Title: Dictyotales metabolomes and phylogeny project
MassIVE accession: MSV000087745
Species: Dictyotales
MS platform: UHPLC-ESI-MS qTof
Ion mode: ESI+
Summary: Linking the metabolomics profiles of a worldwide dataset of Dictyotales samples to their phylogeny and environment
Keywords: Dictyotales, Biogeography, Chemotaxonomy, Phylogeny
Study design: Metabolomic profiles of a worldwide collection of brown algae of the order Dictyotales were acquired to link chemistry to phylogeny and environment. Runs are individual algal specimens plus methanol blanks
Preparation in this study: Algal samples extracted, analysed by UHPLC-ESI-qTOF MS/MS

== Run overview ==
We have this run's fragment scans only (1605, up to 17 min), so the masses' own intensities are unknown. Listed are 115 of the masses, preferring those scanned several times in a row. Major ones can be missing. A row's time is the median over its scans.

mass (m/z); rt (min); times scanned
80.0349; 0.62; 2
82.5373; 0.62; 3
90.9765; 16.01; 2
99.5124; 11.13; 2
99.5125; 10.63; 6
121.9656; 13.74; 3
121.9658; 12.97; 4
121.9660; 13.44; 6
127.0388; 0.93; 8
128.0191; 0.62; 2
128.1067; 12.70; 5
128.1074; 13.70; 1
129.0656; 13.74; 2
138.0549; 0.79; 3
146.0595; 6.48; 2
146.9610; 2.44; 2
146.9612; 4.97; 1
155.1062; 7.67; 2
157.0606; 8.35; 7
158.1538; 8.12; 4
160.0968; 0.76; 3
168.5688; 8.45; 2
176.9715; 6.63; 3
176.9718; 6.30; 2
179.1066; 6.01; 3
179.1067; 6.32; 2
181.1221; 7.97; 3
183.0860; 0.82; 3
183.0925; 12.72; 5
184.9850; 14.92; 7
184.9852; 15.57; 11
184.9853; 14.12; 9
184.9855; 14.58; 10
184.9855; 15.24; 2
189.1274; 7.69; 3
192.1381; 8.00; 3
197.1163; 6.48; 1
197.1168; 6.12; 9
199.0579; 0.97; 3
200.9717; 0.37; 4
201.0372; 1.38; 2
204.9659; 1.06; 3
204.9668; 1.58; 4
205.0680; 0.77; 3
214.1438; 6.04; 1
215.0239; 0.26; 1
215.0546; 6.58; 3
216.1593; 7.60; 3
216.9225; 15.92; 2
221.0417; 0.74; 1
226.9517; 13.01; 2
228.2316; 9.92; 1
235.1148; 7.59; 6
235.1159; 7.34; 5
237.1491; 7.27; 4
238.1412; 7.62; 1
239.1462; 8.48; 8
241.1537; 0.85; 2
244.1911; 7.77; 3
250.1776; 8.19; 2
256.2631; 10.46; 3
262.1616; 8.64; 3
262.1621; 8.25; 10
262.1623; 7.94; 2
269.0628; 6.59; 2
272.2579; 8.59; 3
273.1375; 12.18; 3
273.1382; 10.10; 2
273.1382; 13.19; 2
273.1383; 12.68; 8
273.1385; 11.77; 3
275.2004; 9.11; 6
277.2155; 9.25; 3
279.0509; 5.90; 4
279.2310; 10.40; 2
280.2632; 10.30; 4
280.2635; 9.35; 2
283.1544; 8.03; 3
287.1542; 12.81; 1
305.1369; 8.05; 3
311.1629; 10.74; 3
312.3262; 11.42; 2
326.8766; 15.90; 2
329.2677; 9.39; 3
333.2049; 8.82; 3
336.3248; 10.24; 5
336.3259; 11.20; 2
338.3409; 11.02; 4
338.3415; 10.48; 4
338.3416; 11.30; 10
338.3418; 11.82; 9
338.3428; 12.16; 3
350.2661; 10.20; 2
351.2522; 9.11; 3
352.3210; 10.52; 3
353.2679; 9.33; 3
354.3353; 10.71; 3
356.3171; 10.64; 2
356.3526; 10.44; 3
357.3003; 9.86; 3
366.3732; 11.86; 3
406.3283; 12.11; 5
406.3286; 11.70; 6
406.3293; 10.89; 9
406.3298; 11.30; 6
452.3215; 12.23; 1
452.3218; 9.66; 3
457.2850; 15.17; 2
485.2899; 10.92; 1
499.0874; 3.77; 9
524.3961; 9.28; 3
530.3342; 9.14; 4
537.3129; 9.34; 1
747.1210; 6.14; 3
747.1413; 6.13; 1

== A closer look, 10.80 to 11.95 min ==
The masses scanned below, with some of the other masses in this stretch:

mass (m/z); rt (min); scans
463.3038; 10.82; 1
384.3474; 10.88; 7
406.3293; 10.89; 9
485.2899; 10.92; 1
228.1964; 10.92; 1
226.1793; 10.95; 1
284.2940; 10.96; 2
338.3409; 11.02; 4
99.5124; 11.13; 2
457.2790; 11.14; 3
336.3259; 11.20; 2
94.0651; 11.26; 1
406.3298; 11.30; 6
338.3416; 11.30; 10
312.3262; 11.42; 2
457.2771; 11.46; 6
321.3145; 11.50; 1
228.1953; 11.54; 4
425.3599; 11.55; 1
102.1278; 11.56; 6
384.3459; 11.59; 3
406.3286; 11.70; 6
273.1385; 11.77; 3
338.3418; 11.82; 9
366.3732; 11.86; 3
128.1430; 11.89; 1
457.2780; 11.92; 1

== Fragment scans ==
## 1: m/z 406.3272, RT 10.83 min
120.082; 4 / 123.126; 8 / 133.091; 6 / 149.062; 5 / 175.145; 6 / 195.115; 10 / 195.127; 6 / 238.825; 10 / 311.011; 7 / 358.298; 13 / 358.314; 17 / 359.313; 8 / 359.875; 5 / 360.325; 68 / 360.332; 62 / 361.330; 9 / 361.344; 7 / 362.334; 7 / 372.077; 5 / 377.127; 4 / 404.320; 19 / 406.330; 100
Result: Ion formula C23H45NNaO3+; adduct and structure open. This ion alone may not settle the call.

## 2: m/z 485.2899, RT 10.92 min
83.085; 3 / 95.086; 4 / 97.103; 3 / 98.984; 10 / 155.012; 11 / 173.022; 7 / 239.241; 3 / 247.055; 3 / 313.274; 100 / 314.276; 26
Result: Tentatively the lipid LPG 16:0 (C22H45O9P, [M+H]+). Estimated probability 0.68.
Annotated peaks:
- 313.274: C19H37O3+
- 98.984: H4O4P+

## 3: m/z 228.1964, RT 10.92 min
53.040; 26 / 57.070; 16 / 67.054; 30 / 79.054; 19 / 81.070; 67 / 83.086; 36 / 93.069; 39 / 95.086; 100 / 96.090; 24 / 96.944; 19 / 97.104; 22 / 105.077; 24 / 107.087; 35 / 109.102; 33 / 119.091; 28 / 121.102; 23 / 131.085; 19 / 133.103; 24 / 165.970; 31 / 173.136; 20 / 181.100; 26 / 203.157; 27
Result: Ion formula probably C13H26NO2+.

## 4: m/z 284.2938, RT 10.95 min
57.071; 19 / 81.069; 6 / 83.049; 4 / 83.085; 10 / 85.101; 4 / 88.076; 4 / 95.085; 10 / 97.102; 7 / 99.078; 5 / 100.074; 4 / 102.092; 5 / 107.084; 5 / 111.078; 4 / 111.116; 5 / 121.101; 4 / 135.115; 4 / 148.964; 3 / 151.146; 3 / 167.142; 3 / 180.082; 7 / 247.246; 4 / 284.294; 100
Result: Ion formula C18H38NO+; adduct and structure open.

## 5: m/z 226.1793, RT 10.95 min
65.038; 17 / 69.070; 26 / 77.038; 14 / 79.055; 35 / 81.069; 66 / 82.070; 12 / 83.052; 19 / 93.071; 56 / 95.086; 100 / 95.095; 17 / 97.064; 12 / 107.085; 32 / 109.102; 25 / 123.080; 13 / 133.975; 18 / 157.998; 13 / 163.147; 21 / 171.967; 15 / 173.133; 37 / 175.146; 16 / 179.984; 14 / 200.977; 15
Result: Ion formula probably C13H24NO2+. Estimated probability 0.89.
Annotated peaks:
- 173.133: C13H17+ loss of 2 H2O + NH3
- 123.080: C8H11O+
- 107.085: C8H11+
- 95.086: C7H11+
- 93.071: C7H9+
- 81.069: C6H9+
- 79.055: C6H7+
- 77.038: C6H5+
- 69.070: C5H9+
- 65.038: C5H5+

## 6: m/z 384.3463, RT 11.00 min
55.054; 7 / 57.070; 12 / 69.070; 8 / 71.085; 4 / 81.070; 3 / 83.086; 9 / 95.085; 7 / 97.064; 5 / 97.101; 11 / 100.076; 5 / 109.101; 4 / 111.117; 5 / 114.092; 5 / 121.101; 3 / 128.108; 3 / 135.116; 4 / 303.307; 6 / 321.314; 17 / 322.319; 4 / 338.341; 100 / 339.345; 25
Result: C23H46NO3+; most likely C23H45NO3 as [M+H]+. No structure assigned. Estimated probability 0.95.
Annotated peaks:
- 338.341: C22H44NO+ loss of CH2O2
- 321.314: C22H41O+ loss of CH5NO2
- 114.092: C6H12NO+
- 111.117: C8H15+
- 109.101: C8H13+
- 100.076: C5H10NO+
- 97.101: C7H13+
- 97.064: C6H9O+
- 95.085: C7H11+
- 83.086: C6H11+
- 71.085: C5H11+
- 69.070: C5H9+
- 57.070: C4H9+
- 55.054: C4H7+

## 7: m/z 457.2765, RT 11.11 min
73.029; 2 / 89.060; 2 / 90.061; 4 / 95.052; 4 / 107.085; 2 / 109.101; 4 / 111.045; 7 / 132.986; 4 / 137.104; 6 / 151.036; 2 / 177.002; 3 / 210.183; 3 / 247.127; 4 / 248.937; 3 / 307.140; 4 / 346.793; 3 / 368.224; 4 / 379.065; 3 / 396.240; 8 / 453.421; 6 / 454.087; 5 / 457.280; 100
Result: Ion formula probably C22H42NaO8+.

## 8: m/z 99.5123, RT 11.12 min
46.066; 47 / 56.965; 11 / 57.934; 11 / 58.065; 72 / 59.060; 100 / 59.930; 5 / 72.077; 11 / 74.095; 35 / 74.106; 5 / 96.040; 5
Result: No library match. No formula scored well.

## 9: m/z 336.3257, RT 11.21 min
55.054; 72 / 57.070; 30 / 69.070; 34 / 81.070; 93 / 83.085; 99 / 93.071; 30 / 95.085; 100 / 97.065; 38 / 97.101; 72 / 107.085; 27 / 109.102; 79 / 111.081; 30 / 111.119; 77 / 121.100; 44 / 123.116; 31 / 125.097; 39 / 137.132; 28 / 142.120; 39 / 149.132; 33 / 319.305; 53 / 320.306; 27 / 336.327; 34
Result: Ion formula C22H42NO+; adduct and structure open. Estimated probability 0.97.
Annotated peaks:
- 336.327: C22H42NO+ (precursor)
- 149.132: C11H17+
- 137.132: C10H17+
- 125.097: C8H13O+
- 123.116: C9H15+
- 121.100: C9H13+
- 111.081: C7H11O+
- 107.085: C8H11+
- 97.101: C7H13+
- 97.065: C6H9O+
- 95.085: C7H11+
- 83.085: C6H11+
- 81.070: C6H9+
- 69.070: C5H9+
- 57.070: C4H9+
- 55.054: C4H7+

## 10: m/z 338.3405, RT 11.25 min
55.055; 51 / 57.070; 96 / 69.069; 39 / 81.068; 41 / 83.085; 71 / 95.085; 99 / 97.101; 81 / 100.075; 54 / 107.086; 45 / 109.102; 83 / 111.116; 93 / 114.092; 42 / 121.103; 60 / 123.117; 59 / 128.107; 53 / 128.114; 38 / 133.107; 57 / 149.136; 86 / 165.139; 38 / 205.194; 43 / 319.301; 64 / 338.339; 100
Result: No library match. No formula scored well. By mass alone: 123.117 C9H15+, 114.092 C6H12NO+, 109.102 C8H13+, 107.086 C8H11+, 97.101 C7H13+, 95.085 C7H11+, 83.085 C6H11+, 69.069 C5H9+, 57.070 C4H9+.

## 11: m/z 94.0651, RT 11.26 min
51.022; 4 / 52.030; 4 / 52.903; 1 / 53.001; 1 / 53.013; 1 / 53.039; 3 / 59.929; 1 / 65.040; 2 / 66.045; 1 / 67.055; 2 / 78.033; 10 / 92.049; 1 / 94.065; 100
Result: C6H8N+; most likely C6H7N as [M+H]+. No structure assigned. Estimated probability 0.79. Class: Pyridines and derivatives.
Ranked candidates:
- 2-Methylpyridine, Cc1ccccn1 as [M+H]+ (22%)
- 4-Methylpyridine, Cc1ccncc1 as [M+H]+ (22%)
- N-Methylpyridinium, C[n+]1ccccc1 as [M]+ (9%)
- 3-Methylpyridine, Cc1cccnc1 as [M+H]+ (8%)
- something else (39%)
Annotated peaks:
- 94.065: C6H8N+ (precursor)
- 78.033: C5H4N+ loss of CH4
- 67.055: C5H7+ loss of HCN
- 53.039: C4H5+ loss of C2H3N
- 51.022: C4H3+ loss of C2H5N

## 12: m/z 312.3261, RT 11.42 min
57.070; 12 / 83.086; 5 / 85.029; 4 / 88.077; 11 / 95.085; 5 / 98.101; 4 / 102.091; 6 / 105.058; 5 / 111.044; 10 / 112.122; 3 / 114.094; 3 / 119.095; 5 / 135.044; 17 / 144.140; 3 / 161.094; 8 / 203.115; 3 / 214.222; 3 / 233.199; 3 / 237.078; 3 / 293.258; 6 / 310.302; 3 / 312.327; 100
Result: Ion formula C20H42NO+; adduct and structure open. A better scan would help confirm this.

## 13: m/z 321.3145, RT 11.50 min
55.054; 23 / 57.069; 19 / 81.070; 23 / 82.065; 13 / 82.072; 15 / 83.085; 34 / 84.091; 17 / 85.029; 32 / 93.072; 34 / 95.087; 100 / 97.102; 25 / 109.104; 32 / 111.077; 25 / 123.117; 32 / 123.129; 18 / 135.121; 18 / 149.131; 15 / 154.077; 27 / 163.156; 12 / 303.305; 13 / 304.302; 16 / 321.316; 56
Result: Ion formula C22H41O+; adduct and structure open.

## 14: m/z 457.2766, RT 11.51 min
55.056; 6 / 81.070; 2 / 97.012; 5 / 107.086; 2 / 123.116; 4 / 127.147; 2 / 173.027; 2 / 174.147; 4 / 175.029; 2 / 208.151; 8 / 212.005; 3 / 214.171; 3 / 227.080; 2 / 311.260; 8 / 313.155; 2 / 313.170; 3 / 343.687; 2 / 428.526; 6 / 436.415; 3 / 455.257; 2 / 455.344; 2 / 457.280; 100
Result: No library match. No formula scored well. By mass alone: 127.147 C9H19+, 123.116 C9H15+, 107.086 C8H11+, 81.070 C6H9+.

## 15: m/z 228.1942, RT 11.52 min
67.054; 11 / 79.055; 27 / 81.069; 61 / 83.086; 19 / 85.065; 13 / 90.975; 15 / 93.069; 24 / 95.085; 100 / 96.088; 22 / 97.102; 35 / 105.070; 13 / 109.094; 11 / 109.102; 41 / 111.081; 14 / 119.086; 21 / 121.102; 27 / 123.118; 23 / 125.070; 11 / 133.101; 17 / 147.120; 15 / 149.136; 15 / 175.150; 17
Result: Ion formula C13H26NO2+; adduct and structure open. Estimated probability 1.00.
Annotated peaks:
- 133.101: C10H13+
- 121.102: C9H13+
- 119.086: C9H11+
- 111.081: C7H11O+
- 109.102: C8H13+
- 105.070: C8H9+
- 97.102: C7H13+
- 95.085: C7H11+
- 85.065: C5H9O+
- 83.086: C6H11+
- 81.069: C6H9+
- 79.055: C6H7+
- 67.054: C5H7+

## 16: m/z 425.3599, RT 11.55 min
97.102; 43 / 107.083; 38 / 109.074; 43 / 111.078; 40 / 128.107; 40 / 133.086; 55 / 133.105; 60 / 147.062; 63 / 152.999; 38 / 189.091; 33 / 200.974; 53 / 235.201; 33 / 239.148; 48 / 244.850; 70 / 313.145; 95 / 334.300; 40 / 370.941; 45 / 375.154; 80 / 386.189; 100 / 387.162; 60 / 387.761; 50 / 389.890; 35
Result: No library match. No formula scored well. By mass alone: 133.086 C6H13O3+, 128.107 C7H14NO+, 97.102 C7H13+. Possible markers: 133.086 (polyethylene glycol unit).

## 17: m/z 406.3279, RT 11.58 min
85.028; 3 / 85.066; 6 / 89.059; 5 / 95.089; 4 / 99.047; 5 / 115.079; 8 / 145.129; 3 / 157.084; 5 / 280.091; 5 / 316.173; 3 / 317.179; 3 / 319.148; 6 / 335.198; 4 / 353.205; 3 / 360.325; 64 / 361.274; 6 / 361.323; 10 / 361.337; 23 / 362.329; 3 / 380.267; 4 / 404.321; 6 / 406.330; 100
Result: Ion formula C23H45NNaO3+; adduct and structure open. This ion alone may not settle the call. Estimated probability 0.95.
Annotated peaks:
- 406.330: C23H45NNaO3+ (precursor)
- 360.325: C22H43NNaO+ loss of CH2O2
- 157.084: C6H14NaO3+
- 85.066: C5H9O+
- 85.028: C4H5O2+

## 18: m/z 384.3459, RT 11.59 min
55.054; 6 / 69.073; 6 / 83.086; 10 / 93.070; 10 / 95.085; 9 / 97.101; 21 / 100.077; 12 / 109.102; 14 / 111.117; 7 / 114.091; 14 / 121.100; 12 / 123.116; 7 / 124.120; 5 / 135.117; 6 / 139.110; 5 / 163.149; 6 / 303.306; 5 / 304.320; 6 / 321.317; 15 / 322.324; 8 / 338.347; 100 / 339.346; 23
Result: C23H46NO3+; most likely C23H45NO3 as [M+H]+. No structure assigned. Much of the strong signal is not assigned to this ion.

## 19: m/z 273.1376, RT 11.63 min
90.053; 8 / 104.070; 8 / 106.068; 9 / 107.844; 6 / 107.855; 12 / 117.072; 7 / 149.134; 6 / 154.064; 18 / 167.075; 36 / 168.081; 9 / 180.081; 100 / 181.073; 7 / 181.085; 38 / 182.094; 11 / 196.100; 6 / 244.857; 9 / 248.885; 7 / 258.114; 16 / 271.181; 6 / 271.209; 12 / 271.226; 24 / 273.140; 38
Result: Ion formula probably C19H17N2+.

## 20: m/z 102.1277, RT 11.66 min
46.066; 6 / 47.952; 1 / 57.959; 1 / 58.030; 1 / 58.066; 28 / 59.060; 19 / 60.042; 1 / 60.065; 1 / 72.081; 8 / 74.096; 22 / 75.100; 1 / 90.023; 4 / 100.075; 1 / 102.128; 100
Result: Ion formula probably C6H16N+. The call may need more than this one scan. Estimated probability 0.74.
Ranked candidates for C6H15N [M+H]+:
- Triethylamine, CCN(CC)CC (52%)
- something else (48%)
Annotated peaks:
- 102.128: C6H16N+ (precursor)
- 74.096: C4H12N+ loss of C2H4
- 72.081: C4H10N+ loss of C2H6
- 58.066: C3H8N+ loss of C3H8
- 46.066: C2H8N+ loss of C4H8

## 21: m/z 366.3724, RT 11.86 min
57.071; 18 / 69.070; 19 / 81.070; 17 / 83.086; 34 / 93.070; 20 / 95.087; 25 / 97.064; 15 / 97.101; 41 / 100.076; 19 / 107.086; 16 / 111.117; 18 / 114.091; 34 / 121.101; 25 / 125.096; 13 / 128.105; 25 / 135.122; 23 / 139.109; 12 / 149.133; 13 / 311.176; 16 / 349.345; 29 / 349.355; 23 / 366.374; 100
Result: Probably FA 24:1 amide, C24H47NO, as [M+H]+. Estimated probability 0.71.
Annotated peaks:
- 366.374: C24H48NO+ (precursor)
- 349.345: C24H45O+ loss of NH3
- 149.133: C11H17+
- 125.096: C8H13O+
- 121.101: C9H13+
- 114.091: C6H12NO+
- 111.117: C8H15+
- 107.086: C8H11+
- 100.076: C5H10NO+
- 97.101: C7H13+
- 97.064: C6H9O+
- 93.070: C7H9+
- 83.086: C6H11+
- 81.070: C6H9+
- 69.070: C5H9+
- 57.071: C4H9+

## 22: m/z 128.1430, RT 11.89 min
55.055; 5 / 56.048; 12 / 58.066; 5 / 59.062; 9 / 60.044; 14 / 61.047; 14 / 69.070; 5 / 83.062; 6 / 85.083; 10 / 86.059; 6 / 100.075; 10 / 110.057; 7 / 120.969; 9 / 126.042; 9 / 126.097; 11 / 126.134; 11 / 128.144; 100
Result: C8H18N+; most likely C8H17N as [M+H]+. No structure assigned.

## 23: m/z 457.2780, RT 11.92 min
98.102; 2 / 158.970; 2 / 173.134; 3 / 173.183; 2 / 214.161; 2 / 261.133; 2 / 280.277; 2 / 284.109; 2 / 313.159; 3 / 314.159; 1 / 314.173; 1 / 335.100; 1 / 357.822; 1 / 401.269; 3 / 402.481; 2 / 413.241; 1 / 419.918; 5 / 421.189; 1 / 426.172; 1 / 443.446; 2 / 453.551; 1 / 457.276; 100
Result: Ion formula probably C22H42NaO8+. This ion alone may not settle the call.

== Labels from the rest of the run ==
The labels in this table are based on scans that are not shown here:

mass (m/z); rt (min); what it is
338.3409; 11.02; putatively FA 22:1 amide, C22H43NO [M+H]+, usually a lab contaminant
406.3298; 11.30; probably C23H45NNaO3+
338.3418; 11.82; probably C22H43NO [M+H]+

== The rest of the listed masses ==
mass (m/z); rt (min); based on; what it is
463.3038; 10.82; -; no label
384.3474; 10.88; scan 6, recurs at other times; probably C23H45NO3 [M+H]+ (perhaps background, or a peak's tail)
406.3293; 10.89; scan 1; probably C23H45NNaO3+
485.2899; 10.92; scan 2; tentatively LPG 16:0, C22H45O9P [M+H]+
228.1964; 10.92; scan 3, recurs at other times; tentatively C13H26NO2+ (perhaps background, or a peak's tail)
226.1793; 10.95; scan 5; tentatively C13H24NO2+
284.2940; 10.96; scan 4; probably C18H38NO+
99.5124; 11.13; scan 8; no label
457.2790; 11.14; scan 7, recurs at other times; tentatively C22H42NaO8+ (perhaps background, or a peak's tail)
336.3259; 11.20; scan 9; C22H42NO+
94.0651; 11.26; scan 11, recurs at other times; probably C6H7N [M+H]+ (perhaps background, or a peak's tail)
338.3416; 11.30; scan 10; no label
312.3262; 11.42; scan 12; probably C20H42NO+
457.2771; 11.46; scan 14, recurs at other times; no label (perhaps background, or a peak's tail)
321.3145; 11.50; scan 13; probably C22H41O+
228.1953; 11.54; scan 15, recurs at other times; C13H26NO2+ (perhaps background, or a peak's tail)
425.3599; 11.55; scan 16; no label
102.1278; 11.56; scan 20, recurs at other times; tentatively C6H16N+ (perhaps background, or a peak's tail)
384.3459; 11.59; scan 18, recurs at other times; probably C23H45NO3 [M+H]+ (the spectrum may be mixed) (perhaps background, or a peak's tail)
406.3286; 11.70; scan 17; probably C23H45NNaO3+
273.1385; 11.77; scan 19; tentatively C19H17N2+
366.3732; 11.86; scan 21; likely FA 24:1 amide, C24H47NO [M+H]+, usually a lab contaminant
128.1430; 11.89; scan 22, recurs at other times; probably C8H17N [M+H]+ (perhaps background, or a peak's tail)
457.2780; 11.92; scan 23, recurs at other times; tentatively C22H42NaO8+ (perhaps background, or a peak's tail)